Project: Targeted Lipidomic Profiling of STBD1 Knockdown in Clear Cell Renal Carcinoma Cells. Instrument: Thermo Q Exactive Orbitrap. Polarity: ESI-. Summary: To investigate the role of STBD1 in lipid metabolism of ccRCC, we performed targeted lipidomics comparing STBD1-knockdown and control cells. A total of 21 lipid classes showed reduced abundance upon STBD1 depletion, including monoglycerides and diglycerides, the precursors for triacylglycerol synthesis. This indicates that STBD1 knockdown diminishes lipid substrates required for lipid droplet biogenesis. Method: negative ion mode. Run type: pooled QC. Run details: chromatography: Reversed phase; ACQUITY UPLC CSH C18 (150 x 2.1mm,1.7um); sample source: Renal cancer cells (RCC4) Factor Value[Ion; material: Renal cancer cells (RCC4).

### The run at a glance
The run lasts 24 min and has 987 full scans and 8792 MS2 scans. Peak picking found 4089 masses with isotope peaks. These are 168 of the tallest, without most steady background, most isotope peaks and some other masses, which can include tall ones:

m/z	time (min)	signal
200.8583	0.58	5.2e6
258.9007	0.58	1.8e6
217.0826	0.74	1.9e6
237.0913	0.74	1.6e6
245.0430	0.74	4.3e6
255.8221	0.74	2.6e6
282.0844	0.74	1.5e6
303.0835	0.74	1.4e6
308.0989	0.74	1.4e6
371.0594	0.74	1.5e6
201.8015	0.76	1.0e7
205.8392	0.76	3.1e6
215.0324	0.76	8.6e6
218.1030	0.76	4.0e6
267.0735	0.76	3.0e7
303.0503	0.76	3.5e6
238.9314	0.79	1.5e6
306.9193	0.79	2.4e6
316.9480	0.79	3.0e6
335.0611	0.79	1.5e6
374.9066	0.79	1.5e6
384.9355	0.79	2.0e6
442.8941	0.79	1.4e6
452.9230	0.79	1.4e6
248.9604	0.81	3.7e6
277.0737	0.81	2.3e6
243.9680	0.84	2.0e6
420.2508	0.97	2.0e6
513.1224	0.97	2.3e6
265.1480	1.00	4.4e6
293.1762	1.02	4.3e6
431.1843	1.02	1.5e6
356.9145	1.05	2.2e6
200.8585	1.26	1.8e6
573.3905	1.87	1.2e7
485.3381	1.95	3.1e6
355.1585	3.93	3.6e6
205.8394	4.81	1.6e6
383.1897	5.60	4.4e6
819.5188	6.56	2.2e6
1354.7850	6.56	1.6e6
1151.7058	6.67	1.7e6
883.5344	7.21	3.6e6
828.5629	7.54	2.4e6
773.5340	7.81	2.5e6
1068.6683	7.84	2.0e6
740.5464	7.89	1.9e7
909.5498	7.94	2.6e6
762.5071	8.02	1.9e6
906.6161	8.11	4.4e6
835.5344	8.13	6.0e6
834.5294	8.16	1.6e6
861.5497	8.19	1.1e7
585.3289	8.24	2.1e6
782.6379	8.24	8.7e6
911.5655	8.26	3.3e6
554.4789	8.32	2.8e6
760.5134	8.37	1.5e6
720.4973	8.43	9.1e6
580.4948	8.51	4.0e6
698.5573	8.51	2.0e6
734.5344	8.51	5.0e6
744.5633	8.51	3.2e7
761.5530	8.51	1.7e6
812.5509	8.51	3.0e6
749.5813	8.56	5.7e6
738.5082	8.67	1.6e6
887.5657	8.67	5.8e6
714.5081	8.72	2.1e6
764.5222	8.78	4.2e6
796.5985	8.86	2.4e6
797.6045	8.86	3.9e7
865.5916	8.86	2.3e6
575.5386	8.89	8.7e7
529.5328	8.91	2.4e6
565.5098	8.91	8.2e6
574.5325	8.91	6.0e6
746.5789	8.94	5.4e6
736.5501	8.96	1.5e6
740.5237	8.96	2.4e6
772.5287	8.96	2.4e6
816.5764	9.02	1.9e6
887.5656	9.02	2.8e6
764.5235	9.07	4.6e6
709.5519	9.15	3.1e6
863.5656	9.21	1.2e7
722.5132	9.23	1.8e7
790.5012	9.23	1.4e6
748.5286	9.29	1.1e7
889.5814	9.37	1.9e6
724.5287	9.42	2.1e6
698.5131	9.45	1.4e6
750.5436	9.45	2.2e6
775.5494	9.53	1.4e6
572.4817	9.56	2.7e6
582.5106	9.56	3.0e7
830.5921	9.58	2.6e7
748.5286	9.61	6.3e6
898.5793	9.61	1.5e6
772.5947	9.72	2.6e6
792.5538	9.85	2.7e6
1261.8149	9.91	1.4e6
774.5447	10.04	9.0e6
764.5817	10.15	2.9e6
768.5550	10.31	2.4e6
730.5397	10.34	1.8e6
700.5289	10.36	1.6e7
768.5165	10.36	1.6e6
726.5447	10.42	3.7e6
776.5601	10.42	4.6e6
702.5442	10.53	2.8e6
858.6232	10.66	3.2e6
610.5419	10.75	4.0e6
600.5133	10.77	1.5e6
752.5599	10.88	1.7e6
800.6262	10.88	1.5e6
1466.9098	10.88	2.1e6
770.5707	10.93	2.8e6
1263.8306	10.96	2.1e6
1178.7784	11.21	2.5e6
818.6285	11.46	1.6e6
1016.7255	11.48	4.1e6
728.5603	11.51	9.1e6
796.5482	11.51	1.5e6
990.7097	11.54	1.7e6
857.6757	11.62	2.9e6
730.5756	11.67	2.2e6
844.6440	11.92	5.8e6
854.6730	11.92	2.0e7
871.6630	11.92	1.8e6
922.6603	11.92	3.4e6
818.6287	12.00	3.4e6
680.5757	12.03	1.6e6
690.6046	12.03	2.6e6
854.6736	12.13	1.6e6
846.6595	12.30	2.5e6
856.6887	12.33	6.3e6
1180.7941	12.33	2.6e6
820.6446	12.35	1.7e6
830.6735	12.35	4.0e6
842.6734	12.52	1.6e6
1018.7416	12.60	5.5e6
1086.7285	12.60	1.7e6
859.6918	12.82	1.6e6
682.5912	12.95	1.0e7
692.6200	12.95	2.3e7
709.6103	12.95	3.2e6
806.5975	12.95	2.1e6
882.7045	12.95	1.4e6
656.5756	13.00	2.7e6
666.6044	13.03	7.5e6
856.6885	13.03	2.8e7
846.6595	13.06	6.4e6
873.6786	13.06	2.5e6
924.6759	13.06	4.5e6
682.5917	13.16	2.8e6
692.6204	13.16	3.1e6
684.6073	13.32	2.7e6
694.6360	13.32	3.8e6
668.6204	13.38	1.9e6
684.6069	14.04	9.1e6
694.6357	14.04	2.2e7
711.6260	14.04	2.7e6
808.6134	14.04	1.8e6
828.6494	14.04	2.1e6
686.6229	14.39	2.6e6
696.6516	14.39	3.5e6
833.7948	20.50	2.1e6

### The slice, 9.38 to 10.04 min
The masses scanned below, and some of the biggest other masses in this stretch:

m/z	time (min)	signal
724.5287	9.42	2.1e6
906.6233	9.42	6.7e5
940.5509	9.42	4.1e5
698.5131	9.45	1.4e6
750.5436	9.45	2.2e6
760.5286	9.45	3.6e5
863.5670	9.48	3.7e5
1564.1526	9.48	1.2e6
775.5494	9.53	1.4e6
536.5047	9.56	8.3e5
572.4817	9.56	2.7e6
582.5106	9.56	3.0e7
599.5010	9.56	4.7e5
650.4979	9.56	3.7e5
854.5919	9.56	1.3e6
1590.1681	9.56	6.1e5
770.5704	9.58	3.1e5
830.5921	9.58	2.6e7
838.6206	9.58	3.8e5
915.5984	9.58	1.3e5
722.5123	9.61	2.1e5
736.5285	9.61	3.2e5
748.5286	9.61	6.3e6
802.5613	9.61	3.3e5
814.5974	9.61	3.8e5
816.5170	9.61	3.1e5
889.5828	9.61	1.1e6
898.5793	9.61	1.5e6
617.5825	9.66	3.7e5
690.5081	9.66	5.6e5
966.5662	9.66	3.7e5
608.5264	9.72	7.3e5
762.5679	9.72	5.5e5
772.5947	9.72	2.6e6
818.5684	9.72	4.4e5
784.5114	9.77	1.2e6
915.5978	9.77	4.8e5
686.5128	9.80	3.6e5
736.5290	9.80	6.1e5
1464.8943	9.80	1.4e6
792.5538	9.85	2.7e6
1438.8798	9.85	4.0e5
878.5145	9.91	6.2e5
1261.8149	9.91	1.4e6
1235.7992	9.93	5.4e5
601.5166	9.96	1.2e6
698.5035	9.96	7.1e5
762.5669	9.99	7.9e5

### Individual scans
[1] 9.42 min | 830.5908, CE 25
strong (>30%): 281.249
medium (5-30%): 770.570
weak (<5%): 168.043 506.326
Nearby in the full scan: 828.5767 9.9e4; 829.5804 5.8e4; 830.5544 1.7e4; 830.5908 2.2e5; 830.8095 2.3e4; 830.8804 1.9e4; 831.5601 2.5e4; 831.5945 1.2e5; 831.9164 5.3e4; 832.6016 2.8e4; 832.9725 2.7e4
Level 3: PC 18:1_18:1 | C44H84NO8P | [M+HCOO]-.
Annotated peaks:
- m/z 281.249 C18H33O2-
- m/z 506.326 C25H49NO7P-
- m/z 770.570 C43H81NO8P-

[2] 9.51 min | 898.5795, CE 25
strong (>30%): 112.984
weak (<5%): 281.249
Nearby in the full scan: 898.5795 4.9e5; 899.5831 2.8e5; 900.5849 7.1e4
Comes out with scan 1, and the two masses fit one molecule, C44H84NO8P, as [M+HCOO]- there and [M+HCOO+HCOONa]- here. The ion is then C46H86NNaO12P-.

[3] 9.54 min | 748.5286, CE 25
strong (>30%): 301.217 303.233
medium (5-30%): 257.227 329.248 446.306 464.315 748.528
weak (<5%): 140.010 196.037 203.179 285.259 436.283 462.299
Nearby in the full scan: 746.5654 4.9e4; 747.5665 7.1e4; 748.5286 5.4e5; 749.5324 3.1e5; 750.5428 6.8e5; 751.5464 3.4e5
Ion formula C43H75NO7P-; adduct and structure open. (p = 1.00). Likely class: Glycerophospholipids.
Annotated peaks:
- m/z 257.227 C19H29-
- m/z 301.217 C20H29O2-
- m/z 303.233 C20H31O2-
- m/z 329.248 C22H33O2-
- m/z 464.315 C23H47NO6P-
- m/z 748.528 C43H75NO7P- (precursor)

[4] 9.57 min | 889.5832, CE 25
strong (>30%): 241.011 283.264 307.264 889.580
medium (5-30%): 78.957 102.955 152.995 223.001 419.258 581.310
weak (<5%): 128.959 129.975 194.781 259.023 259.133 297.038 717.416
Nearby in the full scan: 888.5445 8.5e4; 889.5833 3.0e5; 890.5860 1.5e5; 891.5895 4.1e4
The fragments point to phosphatidylinositol: PI 18:0_20:2, C47H87O13P, [M-H]-.
Annotated peaks:
- m/z 152.995 C3H6O5P-
- m/z 223.001 C6H8O7P-
- m/z 241.011 C6H10O8P-
- m/z 259.023 C6H12O9P-
- m/z 259.133 C16H19O3-
- m/z 283.264 C18H35O2-
- m/z 297.038 C9H14O9P-
- m/z 307.264 C20H35O2-
- m/z 419.258 C28H35O3-
- m/z 581.310 C27H50O11P-
- m/z 889.580 C47H86O13P- (precursor)

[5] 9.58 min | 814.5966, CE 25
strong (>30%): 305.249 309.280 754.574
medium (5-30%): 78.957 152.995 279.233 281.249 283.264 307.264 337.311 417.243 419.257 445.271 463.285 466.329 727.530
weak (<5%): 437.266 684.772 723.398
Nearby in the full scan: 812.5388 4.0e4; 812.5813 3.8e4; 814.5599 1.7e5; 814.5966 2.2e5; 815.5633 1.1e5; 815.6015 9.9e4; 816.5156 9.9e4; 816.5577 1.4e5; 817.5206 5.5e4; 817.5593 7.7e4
A weak lead: PC O-36:3, C44H84NO7P, [M+HCOO]-. (p = 0.55).
Annotated peaks:
- m/z 152.995 C3H6O5P-
- m/z 279.233 C18H31O2-
- m/z 281.249 C18H33O2-
- m/z 283.264 C18H35O2-
- m/z 305.249 C20H33O2-
- m/z 307.264 C20H35O2-
- m/z 309.280 C20H37O2-
- m/z 337.311 C22H41O2-
- m/z 417.243 C28H33O3-
- m/z 419.257 C21H40O6P-
- m/z 445.271 C23H42O6P-
- m/z 466.329 C23H49NO6P-
- m/z 754.574 C43H81NO7P-

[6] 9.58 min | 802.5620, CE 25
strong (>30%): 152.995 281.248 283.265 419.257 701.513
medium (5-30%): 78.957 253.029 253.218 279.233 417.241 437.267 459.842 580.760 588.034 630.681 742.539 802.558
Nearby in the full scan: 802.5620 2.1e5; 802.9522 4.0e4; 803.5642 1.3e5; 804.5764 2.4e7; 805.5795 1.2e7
PC 16:1_18:1, C42H80NO8P, [M+HCOO]-; phosphatidylcholine by its class-specific fragments.
Annotated peaks:
- m/z 253.218 C16H29O2-
- m/z 279.233 C18H31O2-
- m/z 281.248 C18H33O2-
- m/z 283.265 C18H35O2-
- m/z 417.241 C21H38O6P-
- m/z 419.257 C21H40O6P-
- m/z 437.267 C21H42O7P-
- m/z 701.513 C39H74O8P-
- m/z 742.539 C41H77NO8P-
- m/z 802.558 C43H81NO10P- (precursor)

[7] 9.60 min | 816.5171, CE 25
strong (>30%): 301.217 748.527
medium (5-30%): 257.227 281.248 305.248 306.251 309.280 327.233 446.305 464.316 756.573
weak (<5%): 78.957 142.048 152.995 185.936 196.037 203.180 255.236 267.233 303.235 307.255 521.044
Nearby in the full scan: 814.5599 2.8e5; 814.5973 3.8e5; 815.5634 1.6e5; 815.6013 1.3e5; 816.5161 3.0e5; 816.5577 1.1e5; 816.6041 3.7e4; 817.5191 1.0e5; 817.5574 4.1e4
Probably PE O-38:6, C43H76NO7P, as [M-H+HCOONa]-. This ion alone may not settle the call. (p = 0.89).
Annotated peaks:
- m/z 257.227 C19H29-
- m/z 267.233 C17H31O2-
- m/z 281.248 C18H33O2-
- m/z 301.217 C20H29O2-
- m/z 305.248 C20H33O2-
- m/z 309.280 C20H37O2-
- m/z 327.233 C22H31O2-
- m/z 464.316 C30H42NO3-

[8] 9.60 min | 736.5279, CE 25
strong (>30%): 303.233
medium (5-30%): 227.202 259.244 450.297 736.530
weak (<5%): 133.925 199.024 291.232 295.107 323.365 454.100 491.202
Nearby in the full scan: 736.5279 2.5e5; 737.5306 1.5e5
Best ion formula, uncertain: C42H75NO7P-.
Annotated peaks:
- m/z 227.202 C14H27O2-
- m/z 291.232 C19H31O2-
- m/z 303.233 C20H31O2-
- m/z 736.530 C42H75NO7P- (precursor)

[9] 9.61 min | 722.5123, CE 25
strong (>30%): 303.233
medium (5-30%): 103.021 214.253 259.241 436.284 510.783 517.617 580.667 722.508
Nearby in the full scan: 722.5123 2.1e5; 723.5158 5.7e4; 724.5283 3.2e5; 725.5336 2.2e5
Likely formula C41H74NO7P ([M-H]-, ion C41H73NO7P-). (p = 0.87). Likely class: Glycerophospholipids. A better scan would help confirm this.
Annotated peaks:
- m/z 303.233 C20H31O2-
- m/z 436.284 C21H43NO6P-
- m/z 722.508 C41H73NO7P- (precursor)

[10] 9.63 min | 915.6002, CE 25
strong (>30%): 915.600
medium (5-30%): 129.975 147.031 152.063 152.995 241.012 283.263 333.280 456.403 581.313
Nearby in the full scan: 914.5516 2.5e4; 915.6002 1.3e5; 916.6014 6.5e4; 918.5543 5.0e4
[M-H]- of PI 18:0_22:3, C49H89O13P (rule-based lipid annotation).
Annotated peaks:
- m/z 152.063 C12H8-•
- m/z 152.995 C3H6O5P-
- m/z 241.012 C6H10O8P-
- m/z 333.280 C22H37O2-
- m/z 915.600 C49H88O13P- (precursor)

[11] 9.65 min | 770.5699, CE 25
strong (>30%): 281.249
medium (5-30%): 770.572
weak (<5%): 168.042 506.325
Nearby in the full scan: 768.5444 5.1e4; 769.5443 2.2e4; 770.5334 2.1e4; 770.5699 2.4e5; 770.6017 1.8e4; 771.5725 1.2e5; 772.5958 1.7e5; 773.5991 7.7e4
This mass peaks at the same time as that of scan 1, whose fragments include this mass, so it may be a piece formed before the scan. Going by this scan only: Likely formula C43H82NO8P ([M-H]-, ion C43H81NO8P-). (p = 0.97). Likely class: Glycerophospholipids.
Candidates for C43H82NO8P [M-H]-, with the chance of each:
- PE-NMe2(18:1(11Z)/18:1(9Z)), CCCCCCC=CCCCCCCCCCC(=O)OCC(COP(=O)(O)OCCN(C)C)OC(=O)CCCCCCCC=CCCCCCCCC: 0.11
- something else: 0.89
Annotated peaks:
- m/z 281.249 C18H33O2-
- m/z 770.572 C43H81NO8P- (precursor)

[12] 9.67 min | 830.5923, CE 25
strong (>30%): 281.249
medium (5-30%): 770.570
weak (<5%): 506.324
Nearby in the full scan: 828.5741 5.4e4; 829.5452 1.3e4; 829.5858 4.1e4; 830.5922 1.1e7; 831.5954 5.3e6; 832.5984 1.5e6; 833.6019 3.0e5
phosphatidylcholine; PC 18:1_18:1; C44H84NO8P; [M+HCOO]-.
Annotated peaks:
- m/z 281.249 C18H33O2-
- m/z 506.324 C25H49NO7P-
- m/z 770.570 C43H81NO8P-

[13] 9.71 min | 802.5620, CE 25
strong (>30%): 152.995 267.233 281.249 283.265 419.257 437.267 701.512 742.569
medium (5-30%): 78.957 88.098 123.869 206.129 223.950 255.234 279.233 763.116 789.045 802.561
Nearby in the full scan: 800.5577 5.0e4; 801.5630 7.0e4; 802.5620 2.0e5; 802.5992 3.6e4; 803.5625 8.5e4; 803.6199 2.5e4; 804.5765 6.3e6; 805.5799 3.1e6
Likely formula C43H82NO10P ([M-H]-, ion C43H81NO10P-). (p = 0.93). Likely class: Glycerophospholipids.
Annotated peaks:
- m/z 152.995 C3H6O5P-
- m/z 255.234 C16H31O2-
- m/z 267.233 C17H31O2-
- m/z 279.233 C18H31O2-
- m/z 281.249 C18H33O2-
- m/z 283.265 C18H35O2-
- m/z 419.257 C21H40O6P-
- m/z 437.267 C21H42O7P-
- m/z 701.512 C39H74O8P-
- m/z 802.561 C43H81NO10P- (precursor)

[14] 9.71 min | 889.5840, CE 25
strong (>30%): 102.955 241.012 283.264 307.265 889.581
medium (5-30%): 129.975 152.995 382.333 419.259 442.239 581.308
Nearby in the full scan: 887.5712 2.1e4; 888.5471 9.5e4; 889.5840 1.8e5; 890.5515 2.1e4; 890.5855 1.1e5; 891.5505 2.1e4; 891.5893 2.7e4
The fragments point to phosphatidylinositol: PI 18:0_20:2, C47H87O13P, [M-H]-.
Annotated peaks:
- m/z 152.995 C3H6O5P-
- m/z 241.012 C6H10O8P-
- m/z 283.264 C18H35O2-
- m/z 307.265 C20H35O2-
- m/z 419.259 C28H35O3-
- m/z 581.308 C27H50O11P-
- m/z 889.581 C47H86O13P- (precursor)

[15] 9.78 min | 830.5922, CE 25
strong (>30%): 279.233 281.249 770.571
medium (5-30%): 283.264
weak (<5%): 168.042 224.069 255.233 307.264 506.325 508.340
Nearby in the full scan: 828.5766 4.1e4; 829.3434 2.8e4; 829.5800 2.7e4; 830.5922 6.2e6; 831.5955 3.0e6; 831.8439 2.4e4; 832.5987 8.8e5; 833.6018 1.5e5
phosphatidylcholine; PC 18:1_18:1; C44H84NO8P; [M+HCOO]-.
Annotated peaks:
- m/z 279.233 C18H31O2-
- m/z 281.249 C18H33O2-
- m/z 283.264 C18H35O2-
- m/z 506.325 C25H49NO7P-
- m/z 770.571 C43H81NO8P-

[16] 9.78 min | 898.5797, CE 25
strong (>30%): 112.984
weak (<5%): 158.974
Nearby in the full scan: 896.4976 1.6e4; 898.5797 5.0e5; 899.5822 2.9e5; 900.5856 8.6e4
This mass peaks at the same time as that of scan 1, and together they fit one molecule, C44H84NO8P, as [M+HCOO]- there and [M+HCOO+HCOONa]- here. So this ion is probably C46H86NNaO12P-.

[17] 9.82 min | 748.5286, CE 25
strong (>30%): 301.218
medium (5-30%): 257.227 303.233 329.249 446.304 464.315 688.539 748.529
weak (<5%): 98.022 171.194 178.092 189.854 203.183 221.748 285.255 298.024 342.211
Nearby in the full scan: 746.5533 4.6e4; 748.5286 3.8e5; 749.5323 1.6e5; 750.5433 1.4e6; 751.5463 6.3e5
This mass peaks at the same time as that of scan 7, and together they fit one molecule, C43H76NO7P, as [M-H+HCOONa]- there and [M-H]- here. The ion is then C43H75NO7P-.
Annotated peaks:
- m/z 257.227 C19H29-
- m/z 301.218 C20H29O2-
- m/z 303.233 C20H31O2-
- m/z 329.249 C22H33O2-
- m/z 446.304 C23H45NO5P-
- m/z 464.315 C23H47NO6P-
- m/z 748.529 C43H75NO7P- (precursor)

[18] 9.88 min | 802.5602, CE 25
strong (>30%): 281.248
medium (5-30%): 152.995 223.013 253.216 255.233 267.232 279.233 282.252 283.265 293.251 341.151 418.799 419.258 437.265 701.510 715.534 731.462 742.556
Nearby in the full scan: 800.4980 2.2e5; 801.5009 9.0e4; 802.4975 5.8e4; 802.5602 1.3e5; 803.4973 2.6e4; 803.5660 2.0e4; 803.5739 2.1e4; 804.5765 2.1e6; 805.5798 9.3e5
Likely formula C43H82NO10P ([M-H]-, ion C43H81NO10P-). (p = 0.92). Likely class: Glycerophospholipids.
Annotated peaks:
- m/z 253.216 C16H29O2-
- m/z 255.233 C16H31O2-
- m/z 279.233 C18H31O2-
- m/z 281.248 C18H33O2-
- m/z 283.265 C18H35O2-
- m/z 341.151 C17H26O5P-

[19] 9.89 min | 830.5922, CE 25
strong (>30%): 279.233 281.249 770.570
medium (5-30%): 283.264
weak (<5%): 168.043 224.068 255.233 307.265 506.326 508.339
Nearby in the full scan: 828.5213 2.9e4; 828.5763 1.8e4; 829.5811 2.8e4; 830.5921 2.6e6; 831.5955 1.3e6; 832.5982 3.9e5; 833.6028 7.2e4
Fragments are those of a phosphatidylcholine. Mass fits PC 18:1_18:1, C44H84NO8P, as [M+HCOO]-. Double-bond positions are not determined.
Annotated peaks:
- m/z 255.233 C16H31O2-
- m/z 279.233 C18H31O2-
- m/z 281.249 C18H33O2-
- m/z 283.264 C18H35O2-
- m/z 307.265 C20H35O2-
- m/z 770.570 C43H81NO8P-

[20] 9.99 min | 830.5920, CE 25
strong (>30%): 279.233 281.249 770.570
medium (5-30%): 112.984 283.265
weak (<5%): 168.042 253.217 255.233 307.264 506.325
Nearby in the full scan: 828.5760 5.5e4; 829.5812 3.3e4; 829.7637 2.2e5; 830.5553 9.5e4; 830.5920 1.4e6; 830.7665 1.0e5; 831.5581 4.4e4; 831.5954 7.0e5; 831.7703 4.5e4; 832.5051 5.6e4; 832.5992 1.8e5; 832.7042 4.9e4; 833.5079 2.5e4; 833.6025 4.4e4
The fragments point to phosphatidylcholine: PC 18:1_18:1, C44H84NO8P, [M+HCOO]-.
Annotated peaks:
- m/z 279.233 C18H31O2-
- m/z 281.249 C18H33O2-
- m/z 283.265 C18H35O2-
- m/z 506.325 C25H49NO7P-
- m/z 770.570 C43H81NO8P-

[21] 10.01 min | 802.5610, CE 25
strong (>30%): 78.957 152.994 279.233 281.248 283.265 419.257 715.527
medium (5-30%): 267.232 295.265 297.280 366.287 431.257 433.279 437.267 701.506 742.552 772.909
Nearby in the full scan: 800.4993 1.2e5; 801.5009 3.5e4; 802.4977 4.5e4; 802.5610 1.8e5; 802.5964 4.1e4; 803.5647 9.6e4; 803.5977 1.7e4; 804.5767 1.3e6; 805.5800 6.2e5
Fragments are those of a phosphatidylserine. Mass fits PS 37:1, C43H82NO10P, as [M-H]-. Sum composition; the individual chains are not resolved.
Annotated peaks:
- m/z 279.233 C18H31O2-
- m/z 281.248 C18H33O2-
- m/z 283.265 C18H35O2-
- m/z 295.265 C19H35O2-
- m/z 297.280 C19H37O2-
- m/z 419.257 C21H40O6P-
- m/z 431.257 C22H40O6P-
- m/z 437.267 C21H42O7P-
- m/z 715.527 C40H76O8P-
- m/z 742.552 C42H79O8P-•

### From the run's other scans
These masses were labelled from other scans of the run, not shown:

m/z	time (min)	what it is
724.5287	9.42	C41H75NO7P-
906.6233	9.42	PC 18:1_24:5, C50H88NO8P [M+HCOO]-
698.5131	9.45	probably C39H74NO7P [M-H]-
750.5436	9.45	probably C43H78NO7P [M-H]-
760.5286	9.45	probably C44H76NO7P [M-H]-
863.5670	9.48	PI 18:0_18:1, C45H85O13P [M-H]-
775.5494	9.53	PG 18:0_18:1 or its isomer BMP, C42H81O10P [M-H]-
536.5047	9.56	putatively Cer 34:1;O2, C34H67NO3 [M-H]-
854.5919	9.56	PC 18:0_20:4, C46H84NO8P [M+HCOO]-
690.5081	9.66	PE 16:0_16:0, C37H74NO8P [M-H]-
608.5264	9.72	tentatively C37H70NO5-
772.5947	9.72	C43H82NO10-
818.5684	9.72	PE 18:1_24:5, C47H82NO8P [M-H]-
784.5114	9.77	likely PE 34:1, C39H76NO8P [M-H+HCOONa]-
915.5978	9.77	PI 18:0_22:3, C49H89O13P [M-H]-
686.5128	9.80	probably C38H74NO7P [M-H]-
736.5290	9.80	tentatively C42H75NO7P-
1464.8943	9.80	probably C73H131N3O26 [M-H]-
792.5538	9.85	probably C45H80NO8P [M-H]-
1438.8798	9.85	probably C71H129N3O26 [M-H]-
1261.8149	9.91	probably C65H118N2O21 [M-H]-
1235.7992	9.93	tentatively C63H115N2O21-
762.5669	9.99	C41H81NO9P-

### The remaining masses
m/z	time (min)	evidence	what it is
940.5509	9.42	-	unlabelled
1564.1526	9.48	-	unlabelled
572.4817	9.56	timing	probably [M+Cl]- of the molecule that gives 536.5047 (putatively Cer 34:1;O2)
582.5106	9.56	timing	probably [M+HCOO]- of the molecule that gives 536.5047 (putatively Cer 34:1;O2)
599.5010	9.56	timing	probably [M+NO3]- of the molecule that gives 536.5047 (putatively Cer 34:1;O2)
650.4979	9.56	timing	probably [M+CF3COO]- of the molecule that gives 536.5047 (putatively Cer 34:1;O2)
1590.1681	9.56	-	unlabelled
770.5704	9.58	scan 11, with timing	C43H81NO8P-, probably an in-source fragment of the molecule that gives 830.5921 (PC 18:1_18:1)
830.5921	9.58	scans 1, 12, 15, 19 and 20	PC 18:1_18:1, C44H84NO8P [M+HCOO]-
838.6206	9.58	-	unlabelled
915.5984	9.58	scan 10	PI 18:0_22:3, C49H89O13P [M-H]-
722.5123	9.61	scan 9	probably C41H74NO7P [M-H]-
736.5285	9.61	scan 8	tentatively C42H75NO7P-
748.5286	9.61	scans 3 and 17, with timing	probably [M-H]- of the molecule that gives 816.5170 (likely PE O-38:6)
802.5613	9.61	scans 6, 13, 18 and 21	PC 16:1_18:1, C42H80NO8P [M+HCOO]-
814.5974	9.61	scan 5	tentatively PC O-36:3, C44H84NO7P [M+HCOO]-
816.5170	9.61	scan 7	likely PE O-38:6, C43H76NO7P [M-H+HCOONa]-
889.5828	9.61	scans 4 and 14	PI 18:0_20:2, C47H87O13P [M-H]-
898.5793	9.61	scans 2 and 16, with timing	probably [M+HCOO+HCOONa]- of the molecule that gives 830.5921 (PC 18:1_18:1)
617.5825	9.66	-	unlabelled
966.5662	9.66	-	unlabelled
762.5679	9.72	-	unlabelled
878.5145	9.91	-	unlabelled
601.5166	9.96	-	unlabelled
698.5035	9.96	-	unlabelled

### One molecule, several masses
- At 9.56 min, 5 masses probably come from one molecule, putatively Cer 34:1;O2 (C34H67NO3): 536.5047 [M-H]-, 582.5106 [M+HCOO]-, 572.4817 [M+Cl]-, 599.5010 [M+NO3]- and 650.4979 [M+CF3COO]-.
- At 9.58 min, 3 masses probably come from one molecule, PC 18:1_18:1 (C44H84NO8P): 830.5921 [M+HCOO]-, 898.5793 [M+HCOO+HCOONa]- and 770.5704 fragment.
- At 9.61 min, 2 masses probably come from one molecule, likely PE O-38:6 (C43H76NO7P): 816.5170 [M-H+HCOONa]- and 748.5286 [M-H]-.